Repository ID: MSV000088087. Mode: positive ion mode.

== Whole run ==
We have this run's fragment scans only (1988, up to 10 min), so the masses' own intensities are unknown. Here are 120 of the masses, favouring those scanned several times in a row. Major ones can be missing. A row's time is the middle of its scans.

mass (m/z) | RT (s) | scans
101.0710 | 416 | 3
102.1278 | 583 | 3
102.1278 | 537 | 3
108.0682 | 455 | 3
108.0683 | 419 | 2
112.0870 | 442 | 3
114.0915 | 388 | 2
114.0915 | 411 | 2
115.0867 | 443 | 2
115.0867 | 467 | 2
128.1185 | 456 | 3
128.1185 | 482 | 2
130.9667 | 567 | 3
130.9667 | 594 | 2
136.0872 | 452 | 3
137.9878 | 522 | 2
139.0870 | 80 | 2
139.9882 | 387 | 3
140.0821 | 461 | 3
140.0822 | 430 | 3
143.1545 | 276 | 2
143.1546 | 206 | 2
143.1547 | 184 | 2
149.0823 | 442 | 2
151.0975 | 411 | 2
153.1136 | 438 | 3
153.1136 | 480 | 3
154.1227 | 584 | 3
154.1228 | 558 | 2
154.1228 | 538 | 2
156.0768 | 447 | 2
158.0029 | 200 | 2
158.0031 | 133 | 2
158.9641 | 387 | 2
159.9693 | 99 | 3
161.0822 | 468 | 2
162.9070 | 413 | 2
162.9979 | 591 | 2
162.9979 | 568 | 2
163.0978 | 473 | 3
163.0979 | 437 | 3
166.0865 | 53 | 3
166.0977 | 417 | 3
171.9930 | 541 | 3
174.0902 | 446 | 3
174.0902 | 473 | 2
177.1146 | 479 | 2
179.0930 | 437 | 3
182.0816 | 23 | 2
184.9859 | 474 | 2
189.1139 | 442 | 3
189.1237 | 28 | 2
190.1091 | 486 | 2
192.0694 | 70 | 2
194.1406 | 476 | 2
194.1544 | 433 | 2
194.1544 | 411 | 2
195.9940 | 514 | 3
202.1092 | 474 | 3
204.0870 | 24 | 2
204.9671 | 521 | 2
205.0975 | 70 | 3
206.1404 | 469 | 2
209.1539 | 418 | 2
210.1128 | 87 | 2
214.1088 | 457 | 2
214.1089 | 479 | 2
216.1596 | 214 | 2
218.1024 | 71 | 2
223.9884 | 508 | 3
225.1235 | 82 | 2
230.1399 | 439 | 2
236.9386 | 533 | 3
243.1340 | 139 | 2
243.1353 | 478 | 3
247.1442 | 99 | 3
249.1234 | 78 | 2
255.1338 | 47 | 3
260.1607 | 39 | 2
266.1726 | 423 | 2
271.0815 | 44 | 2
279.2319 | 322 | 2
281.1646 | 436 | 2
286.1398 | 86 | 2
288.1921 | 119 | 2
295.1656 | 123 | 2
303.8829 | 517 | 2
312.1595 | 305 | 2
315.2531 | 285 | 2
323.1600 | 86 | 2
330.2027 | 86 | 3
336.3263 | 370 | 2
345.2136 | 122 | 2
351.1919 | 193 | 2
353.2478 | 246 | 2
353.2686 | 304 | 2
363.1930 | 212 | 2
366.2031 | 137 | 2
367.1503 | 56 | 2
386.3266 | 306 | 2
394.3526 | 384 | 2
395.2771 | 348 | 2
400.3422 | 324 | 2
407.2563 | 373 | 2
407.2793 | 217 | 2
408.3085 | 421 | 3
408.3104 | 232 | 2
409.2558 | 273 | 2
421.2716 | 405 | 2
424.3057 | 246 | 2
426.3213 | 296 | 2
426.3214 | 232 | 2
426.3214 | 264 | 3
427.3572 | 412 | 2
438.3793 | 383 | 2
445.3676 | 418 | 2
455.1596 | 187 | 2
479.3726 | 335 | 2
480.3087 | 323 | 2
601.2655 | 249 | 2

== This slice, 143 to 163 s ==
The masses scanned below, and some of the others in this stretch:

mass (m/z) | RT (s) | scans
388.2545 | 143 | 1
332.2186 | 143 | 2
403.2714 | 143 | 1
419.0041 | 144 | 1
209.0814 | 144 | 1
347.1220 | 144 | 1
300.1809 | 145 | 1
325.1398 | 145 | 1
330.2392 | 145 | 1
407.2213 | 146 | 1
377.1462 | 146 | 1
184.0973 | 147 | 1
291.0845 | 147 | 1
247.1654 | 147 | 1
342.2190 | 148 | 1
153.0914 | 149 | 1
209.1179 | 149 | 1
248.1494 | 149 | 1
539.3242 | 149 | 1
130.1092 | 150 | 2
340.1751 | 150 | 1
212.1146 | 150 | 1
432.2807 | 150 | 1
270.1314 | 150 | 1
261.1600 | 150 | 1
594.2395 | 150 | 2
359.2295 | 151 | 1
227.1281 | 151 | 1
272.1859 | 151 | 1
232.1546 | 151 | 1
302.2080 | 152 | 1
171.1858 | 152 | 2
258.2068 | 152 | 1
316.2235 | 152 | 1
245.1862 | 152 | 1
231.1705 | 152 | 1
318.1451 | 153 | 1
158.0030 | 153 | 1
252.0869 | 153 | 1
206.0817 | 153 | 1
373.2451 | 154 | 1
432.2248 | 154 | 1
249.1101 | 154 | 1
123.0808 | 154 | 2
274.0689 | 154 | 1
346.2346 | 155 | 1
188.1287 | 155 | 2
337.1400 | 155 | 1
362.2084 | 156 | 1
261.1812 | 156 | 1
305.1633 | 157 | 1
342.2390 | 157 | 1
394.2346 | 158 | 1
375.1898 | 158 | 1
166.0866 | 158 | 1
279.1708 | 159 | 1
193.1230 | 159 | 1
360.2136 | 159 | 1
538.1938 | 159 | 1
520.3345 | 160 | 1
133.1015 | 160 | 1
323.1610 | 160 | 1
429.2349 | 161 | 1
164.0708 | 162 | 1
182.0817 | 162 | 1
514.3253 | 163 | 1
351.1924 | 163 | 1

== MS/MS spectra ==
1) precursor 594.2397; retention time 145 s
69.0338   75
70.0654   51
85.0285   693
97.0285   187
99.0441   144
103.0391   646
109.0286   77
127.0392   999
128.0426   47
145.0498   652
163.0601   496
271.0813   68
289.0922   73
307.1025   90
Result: The ion is C25H40NO15+.
Fragment ions:
69.0338: C4H5O+
85.0285: C4H5O2+
97.0285: C5H5O2+
99.0441: C5H7O2+
103.0391: C4H7O3+
109.0286: C6H5O2+
127.0392: C6H7O3+
145.0498: C6H9O4+
163.0601: C6H11O5+
271.0813: C12H15O7+
289.0922: C12H17O8+
307.1025: C12H19O9+

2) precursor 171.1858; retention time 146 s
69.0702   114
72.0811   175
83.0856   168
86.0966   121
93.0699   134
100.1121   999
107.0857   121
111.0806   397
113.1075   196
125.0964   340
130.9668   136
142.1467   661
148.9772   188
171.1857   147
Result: C10H23N2+; most likely C10H22N2 as [M+H]+. No structure assigned.
Fragment ions:
69.0702: C5H9+
72.0811: C4H10N+
83.0856: C6H11+
86.0966: C5H12N+
93.0699: C7H9+
100.1121: C6H14N+
113.1075: C6H13N2+
171.1857: C10H23N2+ precursor

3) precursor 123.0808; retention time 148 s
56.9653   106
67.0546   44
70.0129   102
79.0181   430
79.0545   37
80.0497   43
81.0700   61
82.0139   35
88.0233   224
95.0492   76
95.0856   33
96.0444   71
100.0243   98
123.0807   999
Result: The ion is C8H11O+. Possibly formed in the source.
Fragment ions:
67.0546: C5H7+
79.0181: C5H3O+
79.0545: C6H7+
81.0700: C6H9+
95.0492: C6H7O+
95.0856: C7H11+
123.0807: C8H11O+ precursor

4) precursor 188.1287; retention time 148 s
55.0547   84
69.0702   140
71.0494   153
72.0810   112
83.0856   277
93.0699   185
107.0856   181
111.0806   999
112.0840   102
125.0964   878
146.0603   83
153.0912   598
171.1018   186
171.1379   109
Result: C9H18NO3+; most likely C9H14O3 as [M+NH4]+. No structure assigned. Likely class: Lactones.
Fragment ions:
55.0547: C4H7+
69.0702: C5H9+
71.0494: C4H7O+
83.0856: C6H11+
93.0699: C7H9+
107.0856: C8H11+
111.0806: C7H11O+
125.0964: C8H13O+
153.0912: C9H13O2+
171.1018: C9H15O3+
Structure candidates for C9H14O3 [M+NH4]+, most likely first:
5-acetyl-4,4,5-trimethyloxolan-2-one, CC(=O)C1(C)OC(=O)CC1(C)C, p=0.06
7-acetyl-7-methyloxepan-2-one, CC(=O)C1(C)CCCCC(=O)O1, p=0.04
something else, p=0.90

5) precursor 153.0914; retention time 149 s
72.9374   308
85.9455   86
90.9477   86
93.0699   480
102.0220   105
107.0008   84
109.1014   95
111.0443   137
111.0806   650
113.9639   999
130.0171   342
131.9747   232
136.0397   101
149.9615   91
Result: The ion is C9H13O2+. A better scan would help confirm this. Some main peaks are unassigned, so the spectrum may be mixed.

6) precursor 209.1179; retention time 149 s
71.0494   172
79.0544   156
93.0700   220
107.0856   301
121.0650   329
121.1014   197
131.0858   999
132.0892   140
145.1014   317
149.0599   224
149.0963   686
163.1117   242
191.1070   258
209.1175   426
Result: Tentatively 12-hydroxyjasmonic acid, O=C(O)CC1CCC(=O)C1CC=CCCO or a related isomer (C12H18O4, [M+H-H2O]+).
Fragment ions:
71.0494: C4H7O+
79.0544: C6H7+
93.0700: C7H9+
107.0856: C8H11+
121.0650: C8H9O+
121.1014: C9H13+
131.0858: C10H11+
145.1014: C11H13+
149.0599: C9H9O2+
149.0963: C10H13O+
163.1117: C11H15O+
191.1070: C12H15O2+
209.1175: C12H17O3+ precursor
Structure candidates for C12H18O4 [M+H-H2O]+, most likely first:
12-hydroxyjasmonic acid, O=C(O)CC1CCC(=O)C1CC=CCCO, p=0.23
4'-hydroxyjasmonic acid, CC(O)C=CCC1C(=O)CCC1CC(=O)O, p=0.06
something else, p=0.71

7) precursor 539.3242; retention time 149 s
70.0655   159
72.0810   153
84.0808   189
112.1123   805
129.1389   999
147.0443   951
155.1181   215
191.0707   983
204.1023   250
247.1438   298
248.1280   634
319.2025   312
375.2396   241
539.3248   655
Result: C30H43N4O5+; most likely C30H42N4O5 as [M+H]+. No structure assigned.
Fragment ions:
70.0655: C4H8N+
72.0810: C4H10N+
84.0808: C5H10N+
112.1123: C7H14N+
129.1389: C7H17N2+
147.0443: C9H7O2+
155.1181: C8H15N2O+
191.0707: C11H11O3+
204.1023: C12H14NO2+
247.1438: C14H19N2O2+
248.1280: C14H18NO3+
319.2025: C18H27N2O3+
375.2396: C20H31N4O3+
539.3248: C30H43N4O5+ precursor
Structure candidates for C30H42N4O5 [M+H]+, most likely first:
COc1ccc(C=CC(=O)N2CCCCNCCCNC(c3ccc(O)cc3)CC(=O)NCCC2)cc1OC (in silico), p=0.13
something else, p=0.87

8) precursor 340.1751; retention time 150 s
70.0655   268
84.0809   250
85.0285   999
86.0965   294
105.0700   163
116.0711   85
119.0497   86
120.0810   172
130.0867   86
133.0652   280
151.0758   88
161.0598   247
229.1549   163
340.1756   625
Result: Tentatively the lipid CAR 10:4;O2 (C17H25NO6, [M+H]+).
Fragment ions:
70.0655: C4H8N+
84.0809: C5H10N+
85.0285: C4H5O2+
86.0965: C5H12N+
105.0700: C8H9+
116.0711: C5H10NO2+
119.0497: C8H7O+
120.0810: C8H10N+
130.0867: C6H12NO2+
133.0652: C9H9O+
151.0758: C9H11O2+
161.0598: C10H9O2+
340.1756: C17H26NO6+ precursor

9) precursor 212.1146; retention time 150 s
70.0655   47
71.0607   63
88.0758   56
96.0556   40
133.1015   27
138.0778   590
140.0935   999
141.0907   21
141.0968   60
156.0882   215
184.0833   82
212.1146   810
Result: C8H14N5O2+; most likely C8H13N5O2 as [M+H]+. No structure assigned.
Fragment ions:
70.0655: C4H8N+
71.0607: C3H7N2+
88.0758: C4H10NO+
96.0556: C4H6N3+
138.0778: C5H8N5+
140.0935: C5H10N5+
156.0882: C5H10N5O+
184.0833: C6H10N5O2+
212.1146: C8H14N5O2+ precursor

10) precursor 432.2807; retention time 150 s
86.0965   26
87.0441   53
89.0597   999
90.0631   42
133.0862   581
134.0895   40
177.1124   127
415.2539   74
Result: Likely Nonaethylene glycol, OCCOCCOCCOCCOCCOCCOCCOCCOCCO (C18H38O10, [M+NH4]+). Likely class: Organooxygen compounds.
Fragment ions:
87.0441: C4H7O2+
89.0597: C4H9O2+ (piece *CCOCCO)
133.0862: C6H13O3+ (piece *CCOCCOCCO)
177.1124: C8H17O4+ (piece *CCOCCOCCOCCO)
415.2539: C18H39O10+
Structure candidates for C18H38O10 [M+NH4]+, most likely first:
Nonaethylene glycol, OCCOCCOCCOCCOCCOCCOCCOCCOCCO, p=0.88
something else, p=0.12

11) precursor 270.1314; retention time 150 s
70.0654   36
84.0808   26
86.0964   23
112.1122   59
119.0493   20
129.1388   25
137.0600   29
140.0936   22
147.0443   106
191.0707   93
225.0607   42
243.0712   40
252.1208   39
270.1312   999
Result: Tentatively CCOC(=O)CCNC(=O)C(O)C(C)(C)CO (C11H21NO5, [M+Na]+). Another ion of the same compound would help confirm this.
Fragment ions:
70.0654: C4H8N+
84.0808: C5H10N+
86.0964: C5H12N+
112.1122: C7H14N+
119.0493: C8H7O+
137.0600: C8H9O2+
147.0443: C9H7O2+
252.1208: C11H19NNaO4+
270.1312: C11H21NNaO5+ precursor

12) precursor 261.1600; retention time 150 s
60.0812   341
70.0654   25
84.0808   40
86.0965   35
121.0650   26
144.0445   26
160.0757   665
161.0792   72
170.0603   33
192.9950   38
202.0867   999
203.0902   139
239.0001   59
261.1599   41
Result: Likely COC(=O)C(Cc1c[nH]c2ccccc12)[N+](C)(C)C (C15H21N2O2, [M]+).
Fragment ions:
60.0812: C3H10N+ protonated trimethylamine
160.0757: C10H10NO+
202.0867: C12H12NO2+ (piece *C(Cc1c[nH]c2ccccc12)C(=O)OC)
261.1599: C15H21N2O2+ precursor
Structure candidates for C15H21N2O2 [M]+, most likely first:
COC(=O)C(Cc1c[nH]c2ccccc12)[N+](C)(C)C, p=0.72
something else, p=0.28

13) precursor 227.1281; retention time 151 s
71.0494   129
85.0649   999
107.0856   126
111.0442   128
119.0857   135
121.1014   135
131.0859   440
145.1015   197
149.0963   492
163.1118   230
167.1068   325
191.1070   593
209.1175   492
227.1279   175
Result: Elutes with scan 6, and together they fit one molecule, C12H18O4, as [M+H-H2O]+ there and [M+H]+ here. C12H18O4, [M+H]+: 12-hydroxyjasmonic acid or an isomer (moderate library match). O=C(O)CC1CCC(=O)C1CC=CCCO.
Fragment ions:
71.0494: C4H7O+
85.0649: C5H9O+
111.0442: C6H7O2+
119.0857: C9H11+
131.0859: C10H11+
145.1015: C11H13+
149.0963: C10H13O+
163.1118: C11H15O+
167.1068: C10H15O2+
191.1070: C12H15O2+
209.1175: C12H17O3+
227.1279: C12H19O4+ precursor

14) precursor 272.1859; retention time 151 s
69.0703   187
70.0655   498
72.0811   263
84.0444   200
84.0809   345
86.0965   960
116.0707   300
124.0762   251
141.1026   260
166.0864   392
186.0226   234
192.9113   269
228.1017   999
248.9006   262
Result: Best ion formula, uncertain: C14H26NO4+.
Fragment ions:
69.0703: C5H9+
70.0655: C4H8N+
72.0811: C4H10N+
84.0444: C4H6NO+
84.0809: C5H10N+
86.0965: C5H12N+
116.0707: C5H10NO2+
124.0762: C7H10NO+
Structure candidates for C14H25NO4 [M+H]+, most likely first:
CC(C)CC(NC(=O)OC(C)(C)C)C(=O)C1(C)CO1, p=0.10
something else, p=0.90

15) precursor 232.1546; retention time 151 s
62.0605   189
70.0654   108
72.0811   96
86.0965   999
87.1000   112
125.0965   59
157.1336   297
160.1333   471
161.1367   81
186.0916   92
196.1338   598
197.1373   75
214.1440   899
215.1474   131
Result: The ion is C11H22NO4+.
Fragment ions:
62.0605: C2H8NO+
70.0654: C4H8N+
72.0811: C4H10N+
86.0965: C5H12N+
125.0965: C8H13O+
160.1333: C8H18NO2+
196.1338: C11H18NO2+
214.1440: C11H20NO3+

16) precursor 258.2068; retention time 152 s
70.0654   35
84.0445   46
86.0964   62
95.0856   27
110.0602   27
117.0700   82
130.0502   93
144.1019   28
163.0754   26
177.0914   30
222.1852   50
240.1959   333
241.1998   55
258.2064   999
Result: C14H28NO3+; most likely C14H27NO3 as [M+H]+. No structure assigned.
Fragment ions:
70.0654: C4H8N+
84.0445: C4H6NO+
86.0964: C5H12N+
95.0856: C7H11+
110.0602: C6H8NO+
117.0700: C9H9+
130.0502: C5H8NO3+
144.1019: C7H14NO2+
222.1852: C14H24NO+
240.1959: C14H26NO2+
258.2064: C14H28NO3+ precursor
Structure candidates for C14H27NO3 [M+H]+, most likely first:
CC1NC(CCCCCCCC(=O)O)CCC1O, p=0.15
something else, p=0.85

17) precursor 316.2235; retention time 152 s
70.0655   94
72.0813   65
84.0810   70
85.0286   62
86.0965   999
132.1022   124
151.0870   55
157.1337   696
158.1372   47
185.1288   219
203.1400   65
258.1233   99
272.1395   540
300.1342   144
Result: C15H30N3O4+; most likely C15H29N3O4 as [M+H]+. No structure assigned.
Fragment ions:
70.0655: C4H8N+
72.0813: C4H10N+
84.0810: C5H10N+
85.0286: C4H5O2+
86.0965: C5H12N+
132.1022: C6H14NO2+
151.0870: C8H11N2O+
157.1337: C8H17N2O+
185.1288: C9H17N2O2+
203.1400: C9H19N2O3+
Structure candidates for C15H29N3O4 [M+H]+, most likely first:
Ala-Ile-Ile, CCC(C)C(NC(=O)C(NC(=O)C(C)N)C(C)CC)C(=O)O, p=0.08
Ala-Ile-Leu, CCC(C)C(NC(=O)C(C)N)C(=O)NC(CC(C)C)C(=O)O, p=0.06
Ala-Leu-Ile, CCC(C)C(NC(=O)C(CC(C)C)NC(=O)C(C)N)C(=O)O, p=0.05
Ala-Leu-Leu, CC(C)CC(NC(=O)C(CC(C)C)NC(=O)C(C)N)C(=O)O, p=0.03
something else, p=0.78

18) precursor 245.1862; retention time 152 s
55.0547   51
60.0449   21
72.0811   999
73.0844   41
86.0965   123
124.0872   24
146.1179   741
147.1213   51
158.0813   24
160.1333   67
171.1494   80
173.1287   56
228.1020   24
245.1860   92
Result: C12H25N2O3+; most likely C12H24N2O3 as [M+H]+. No structure assigned. Likely class: Carboxylic acids and derivatives.
Fragment ions:
55.0547: C4H7+
72.0811: C4H10N+
86.0965: C5H12N+
146.1179: C7H16NO2+
160.1333: C8H18NO2+
171.1494: C9H19N2O+
173.1287: C8H17N2O2+
245.1860: C12H25N2O3+ precursor
Structure candidates for C12H24N2O3 [M+H]+, most likely first:
COC(=O)C(CC(C)C)NC(=O)C(N)C(C)C, p=0.17
something else, p=0.83

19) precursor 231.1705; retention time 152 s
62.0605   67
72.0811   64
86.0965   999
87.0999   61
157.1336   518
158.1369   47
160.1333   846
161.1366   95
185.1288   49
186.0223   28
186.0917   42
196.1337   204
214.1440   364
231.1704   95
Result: C11H23N2O3+; most likely C11H22N2O3 as [M+H]+. No structure assigned.
Fragment ions:
62.0605: C2H8NO+
72.0811: C4H10N+
86.0965: C5H12N+
157.1336: C8H17N2O+
160.1333: C8H18NO2+
185.1288: C9H17N2O2+
196.1337: C11H18NO2+
214.1440: C11H20NO3+
231.1704: C11H23N2O3+ precursor

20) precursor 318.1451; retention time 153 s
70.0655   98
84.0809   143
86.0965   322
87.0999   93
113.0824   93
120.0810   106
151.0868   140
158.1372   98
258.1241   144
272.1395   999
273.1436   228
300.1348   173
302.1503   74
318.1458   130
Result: C16H20N3O4+; most likely C16H19N3O4 as [M+H]+. No structure assigned.
Fragment ions:
70.0655: C4H8N+
84.0809: C5H10N+
86.0965: C5H12N+
120.0810: C8H10N+
151.0868: C8H11N2O+
258.1241: C14H16N3O2+
272.1395: C15H18N3O2+
300.1348: C16H18N3O3+
318.1458: C16H20N3O4+ precursor

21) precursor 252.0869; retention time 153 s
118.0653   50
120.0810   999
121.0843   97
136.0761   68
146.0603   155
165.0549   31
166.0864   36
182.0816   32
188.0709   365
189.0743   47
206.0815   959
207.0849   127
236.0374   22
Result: Likely n-carboxyacetyl-d-phenylalanine, O=C(O)CC(=O)NC(Cc1ccccc1)C(=O)O (C12H13NO5, [M+H]+).
Fragment ions:
118.0653: C8H8N+
120.0810: C8H10N+ phenylalanine immonium
136.0761: C8H10NO+
146.0603: C9H8NO+
188.0709: C11H10NO2+
206.0815: C11H12NO3+
Structure candidates for C12H13NO5 [M+H]+, most likely first:
n-carboxyacetyl-d-phenylalanine, O=C(O)CC(=O)NC(Cc1ccccc1)C(=O)O, p=0.75
something else, p=0.25

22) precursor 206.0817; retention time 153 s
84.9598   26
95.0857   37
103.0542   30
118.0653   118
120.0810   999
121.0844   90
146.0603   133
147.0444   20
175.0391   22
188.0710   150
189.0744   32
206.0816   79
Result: The ion is C11H12NO3+. Possibly formed in the source.
Fragment ions:
118.0653: C8H8N+
120.0810: C8H10N+
146.0603: C9H8NO+
188.0710: C11H10NO2+
206.0816: C11H12NO3+ precursor

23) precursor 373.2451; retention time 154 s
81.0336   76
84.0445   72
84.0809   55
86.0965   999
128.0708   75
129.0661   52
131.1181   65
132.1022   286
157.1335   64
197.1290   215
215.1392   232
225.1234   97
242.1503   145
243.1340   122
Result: Tentatively Gln-Leu-Ile, CCC(C)C(NC(=O)C(CC(C)C)NC(=O)C(N)CCC(N)=O)C(=O)O or a related isomer (C17H32N4O5, [M+H]+).
Fragment ions:
81.0336: C5H5O+
84.0445: C4H6NO+
84.0809: C5H10N+
86.0965: C5H12N+
128.0708: C6H10NO2+
129.0661: C5H9N2O2+
131.1181: C6H15N2O+
132.1022: C6H14NO2+
157.1335: C8H17N2O+
197.1290: C10H17N2O2+
215.1392: C10H19N2O3+
225.1234: C11H17N2O3+
242.1503: C11H20N3O3+
243.1340: C11H19N2O4+

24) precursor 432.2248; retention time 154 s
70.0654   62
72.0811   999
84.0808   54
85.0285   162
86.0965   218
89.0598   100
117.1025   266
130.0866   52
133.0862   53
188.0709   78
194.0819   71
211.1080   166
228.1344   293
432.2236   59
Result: [M+H]+ of C21H29N5O5; probably CC(C)C(N)C(=O)NC(CCC(N)=O)C(=O)NC(Cc1c[nH]c2ccccc12)C(=O)O or a near isomer.
Fragment ions:
70.0654: C4H8N+
72.0811: C4H10N+
84.0808: C5H10N+
85.0285: C4H5O2+
86.0965: C5H12N+
117.1025: C5H13N2O+
130.0866: C6H12NO2+
188.0709: C11H10NO2+
194.0819: C10H12NO3+
211.1080: C10H15N2O3+
228.1344: C10H18N3O3+
432.2236: C21H30N5O5+ precursor

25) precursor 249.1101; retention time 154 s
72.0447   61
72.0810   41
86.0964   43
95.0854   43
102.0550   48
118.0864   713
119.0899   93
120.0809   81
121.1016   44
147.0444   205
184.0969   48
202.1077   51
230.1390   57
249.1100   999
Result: Fragments with one fitting formula: 121.1016 C9H13+, 120.0809 C8H10N+, 118.0864 C5H12NO2+, 102.0550 C4H8NO2+, 95.0854 C7H11+, 86.0964 C5H12N+, 72.0810 C4H10N+, 72.0447 C3H6NO+.

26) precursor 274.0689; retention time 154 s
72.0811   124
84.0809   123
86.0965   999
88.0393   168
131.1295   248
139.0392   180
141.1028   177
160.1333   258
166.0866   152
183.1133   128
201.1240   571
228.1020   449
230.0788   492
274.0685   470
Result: Comes out with scan 21, and the two masses fit one molecule, C12H13NO5, as [M+H]+ there and [M+Na]+ here. So this ion is probably C12H13NNaO5+.

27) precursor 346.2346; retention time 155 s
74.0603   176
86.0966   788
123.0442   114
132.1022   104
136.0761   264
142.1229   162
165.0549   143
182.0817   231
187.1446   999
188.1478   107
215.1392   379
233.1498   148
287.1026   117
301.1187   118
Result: C16H32N3O5+; most likely C16H31N3O5 as [M+H]+. No structure assigned. Likely class: Polypeptides.
Fragment ions:
74.0603: C3H8NO+
86.0966: C5H12N+
123.0442: C7H7O2+
132.1022: C6H14NO2+
136.0761: C8H10NO+
142.1229: C8H16NO+
165.0549: C9H9O3+
182.0817: C9H12NO3+
187.1446: C9H19N2O2+
215.1392: C10H19N2O3+
233.1498: C10H21N2O4+
Structure candidates for C16H31N3O5 [M+H]+, most likely first:
Thr-Ile-Ile, CCC(C)C(NC(=O)C(NC(=O)C(N)C(C)O)C(C)CC)C(=O)O, p=0.13
Thr-Ile-Leu, CCC(C)C(NC(=O)C(N)C(C)O)C(=O)NC(CC(C)C)C(=O)O, p=0.07
Thr-Leu-Ile, CCC(C)C(NC(=O)C(CC(C)C)NC(=O)C(N)C(C)O)C(=O)O, p=0.05
something else, p=0.75

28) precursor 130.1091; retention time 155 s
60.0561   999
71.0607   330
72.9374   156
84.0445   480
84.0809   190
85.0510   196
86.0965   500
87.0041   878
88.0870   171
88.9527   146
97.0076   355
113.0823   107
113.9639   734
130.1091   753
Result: C4H12N5+; most likely C4H11N5 as [M+H]+. No structure assigned.

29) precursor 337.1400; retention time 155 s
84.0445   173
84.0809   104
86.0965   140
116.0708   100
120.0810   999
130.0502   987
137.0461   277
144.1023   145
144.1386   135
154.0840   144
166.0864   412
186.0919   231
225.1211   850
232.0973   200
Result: C16H21N2O6+; most likely C16H20N2O6 as [M+H]+. No structure assigned.
Fragment ions:
84.0445: C4H6NO+
84.0809: C5H10N+
86.0965: C5H12N+
116.0708: C5H10NO2+
120.0810: C8H10N+
130.0502: C5H8NO3+
144.1023: C7H14NO2+
166.0864: C9H12NO2+
186.0919: C12H12NO+
232.0973: C13H14NO3+
Structure candidates for C16H20N2O6 [M+H]+, most likely first:
CC(=O)NC(Cc1ccccc1)C(=O)NC(CCC(=O)O)C(=O)O, p=0.19
CC(=O)NC(CCC(=O)NC(Cc1ccccc1)C(=O)O)C(=O)O (in silico), p=0.12
something else, p=0.69

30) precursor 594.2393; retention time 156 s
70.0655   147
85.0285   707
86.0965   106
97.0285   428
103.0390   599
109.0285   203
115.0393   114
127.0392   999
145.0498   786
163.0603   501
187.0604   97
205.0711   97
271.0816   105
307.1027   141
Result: The ion is C25H40NO15+.
Fragment ions:
85.0285: C4H5O2+
97.0285: C5H5O2+
103.0390: C4H7O3+
109.0285: C6H5O2+
115.0393: C5H7O3+
127.0392: C6H7O3+
145.0498: C6H9O4+
163.0603: C6H11O5+
187.0604: C8H11O5+
205.0711: C8H13O6+
271.0816: C12H15O7+
307.1027: C12H19O9+

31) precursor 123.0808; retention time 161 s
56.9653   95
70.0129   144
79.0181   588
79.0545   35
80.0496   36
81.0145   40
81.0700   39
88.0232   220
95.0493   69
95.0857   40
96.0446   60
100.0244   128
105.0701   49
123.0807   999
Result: C8H11O+; most likely C8H10O as [M+H]+. No structure assigned.
Fragment ions:
79.0181: C5H3O+
79.0545: C6H7+
81.0700: C6H9+
95.0493: C6H7O+
95.0857: C7H11+
105.0701: C8H9+
123.0807: C8H11O+ precursor

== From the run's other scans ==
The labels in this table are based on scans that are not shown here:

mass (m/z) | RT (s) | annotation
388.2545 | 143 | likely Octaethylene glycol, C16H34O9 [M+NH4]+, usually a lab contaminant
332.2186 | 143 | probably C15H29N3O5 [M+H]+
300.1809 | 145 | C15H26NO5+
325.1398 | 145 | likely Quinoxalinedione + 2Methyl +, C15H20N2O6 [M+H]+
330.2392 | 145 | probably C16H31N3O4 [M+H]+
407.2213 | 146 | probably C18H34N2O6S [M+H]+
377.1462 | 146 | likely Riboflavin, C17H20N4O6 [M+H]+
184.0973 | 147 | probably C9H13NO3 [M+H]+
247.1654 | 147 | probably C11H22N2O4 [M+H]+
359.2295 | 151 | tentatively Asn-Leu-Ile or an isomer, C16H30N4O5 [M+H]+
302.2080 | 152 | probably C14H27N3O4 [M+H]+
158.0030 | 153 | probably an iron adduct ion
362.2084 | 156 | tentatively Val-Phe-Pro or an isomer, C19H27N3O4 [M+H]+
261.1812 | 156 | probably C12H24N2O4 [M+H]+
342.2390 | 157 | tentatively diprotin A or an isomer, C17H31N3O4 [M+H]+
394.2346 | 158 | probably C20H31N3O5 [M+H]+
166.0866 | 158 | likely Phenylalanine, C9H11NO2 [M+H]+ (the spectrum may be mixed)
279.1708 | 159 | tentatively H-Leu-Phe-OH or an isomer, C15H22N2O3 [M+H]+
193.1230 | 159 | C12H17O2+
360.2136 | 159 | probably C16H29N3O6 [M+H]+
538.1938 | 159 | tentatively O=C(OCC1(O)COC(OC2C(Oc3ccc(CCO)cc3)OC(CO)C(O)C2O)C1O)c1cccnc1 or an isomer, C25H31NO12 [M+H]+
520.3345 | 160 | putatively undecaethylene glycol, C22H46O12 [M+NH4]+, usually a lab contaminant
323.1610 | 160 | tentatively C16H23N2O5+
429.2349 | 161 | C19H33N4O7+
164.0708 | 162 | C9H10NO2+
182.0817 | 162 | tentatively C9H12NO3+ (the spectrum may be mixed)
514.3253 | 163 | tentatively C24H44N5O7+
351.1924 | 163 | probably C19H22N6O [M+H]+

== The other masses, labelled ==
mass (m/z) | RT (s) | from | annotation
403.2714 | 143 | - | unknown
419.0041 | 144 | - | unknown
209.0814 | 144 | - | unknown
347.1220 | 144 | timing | probably [M+Na]+ of the molecule that gives 325.1398 (likely Quinoxalinedione + 2Methyl +)
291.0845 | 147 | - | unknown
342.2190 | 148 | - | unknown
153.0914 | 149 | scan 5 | probably C9H13O2+ (the spectrum may be mixed)
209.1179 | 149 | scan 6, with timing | probably [M+H-H2O]+ of the molecule that gives 227.1281 (tentatively 12-hydroxyjasmonic acid or an isomer)
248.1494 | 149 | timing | probably [M+H]+ of the molecule that gives 270.1314 (tentatively CCOC(=O)CCNC(=O)C(O)C(C)(C)CO)
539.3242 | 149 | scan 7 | probably C30H42N4O5 [M+H]+
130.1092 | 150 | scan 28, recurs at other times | probably C4H11N5 [M+H]+ (perhaps background, or a peak's tail)
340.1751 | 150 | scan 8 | tentatively CAR 10:4;O2, C17H25NO6 [M+H]+
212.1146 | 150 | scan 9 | probably C8H13N5O2 [M+H]+
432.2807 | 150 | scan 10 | likely Nonaethylene glycol, C18H38O10 [M+NH4]+, usually a lab contaminant
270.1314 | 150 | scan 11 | tentatively CCOC(=O)CCNC(=O)C(O)C(C)(C)CO, C11H21NO5 [M+Na]+
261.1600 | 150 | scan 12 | likely COC(=O)C(Cc1c[nH]c2ccccc12)[N+](C)(C)C, C15H21N2O2 [M]+
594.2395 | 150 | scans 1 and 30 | C25H40NO15+
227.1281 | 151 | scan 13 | tentatively 12-hydroxyjasmonic acid or an isomer, C12H18O4 [M+H]+
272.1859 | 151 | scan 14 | tentatively C14H26NO4+
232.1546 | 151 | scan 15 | C11H22NO4+
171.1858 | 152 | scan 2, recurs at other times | probably C10H22N2 [M+H]+ (perhaps background, or a peak's tail)
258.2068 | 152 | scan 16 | probably C14H27NO3 [M+H]+
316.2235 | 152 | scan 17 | probably C15H29N3O4 [M+H]+
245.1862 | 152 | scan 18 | probably C12H24N2O3 [M+H]+
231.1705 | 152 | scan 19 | probably C11H22N2O3 [M+H]+
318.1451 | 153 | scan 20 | probably C16H19N3O4 [M+H]+
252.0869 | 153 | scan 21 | likely n-carboxyacetyl-d-phenylalanine, C12H13NO5 [M+H]+
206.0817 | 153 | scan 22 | C11H12NO3+
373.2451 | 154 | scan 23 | tentatively Gln-Leu-Ile or an isomer, C17H32N4O5 [M+H]+
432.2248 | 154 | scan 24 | likely CC(C)C(N)C(=O)NC(CCC(N)=O)C(=O)NC(Cc1c[nH]c2ccccc12)C(=O)O or an isomer, C21H29N5O5 [M+H]+
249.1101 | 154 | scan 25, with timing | probably [M+Na]+ of the molecule that gives 227.1281 (tentatively 12-hydroxyjasmonic acid or an isomer)
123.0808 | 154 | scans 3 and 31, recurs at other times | probably C8H10O [M+H]+ (perhaps background, or a peak's tail)
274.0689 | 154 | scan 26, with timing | probably [M+Na]+ of the molecule that gives 252.0869 (likely n-carboxyacetyl-d-phenylalanine)
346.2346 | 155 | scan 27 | probably C16H31N3O5 [M+H]+
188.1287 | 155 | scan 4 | probably C9H14O3 [M+NH4]+
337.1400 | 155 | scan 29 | probably C16H20N2O6 [M+H]+
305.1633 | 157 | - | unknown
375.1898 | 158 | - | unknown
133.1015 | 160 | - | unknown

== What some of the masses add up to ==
- At 145 s, 2 masses probably come from one molecule, likely Quinoxalinedione + 2Methyl + (C15H20N2O6): 325.1398 [M+H]+ and 347.1220 [M+Na]+.
- At 150 s, 2 masses probably come from one molecule, tentatively CCOC(=O)CCNC(=O)C(O)C(C)(C)CO (C11H21NO5): 270.1314 [M+Na]+ and 248.1494 [M+H]+.
- At 151 s, 3 masses probably come from one molecule, tentatively 12-hydroxyjasmonic acid or an isomer (C12H18O4): 227.1281 [M+H]+, 249.1101 [M+Na]+ and 209.1179 [M+H-H2O]+.
- At 153 s, 2 masses probably come from one molecule, likely n-carboxyacetyl-d-phenylalanine (C12H13NO5): 252.0869 [M+H]+ and 274.0689 [M+Na]+.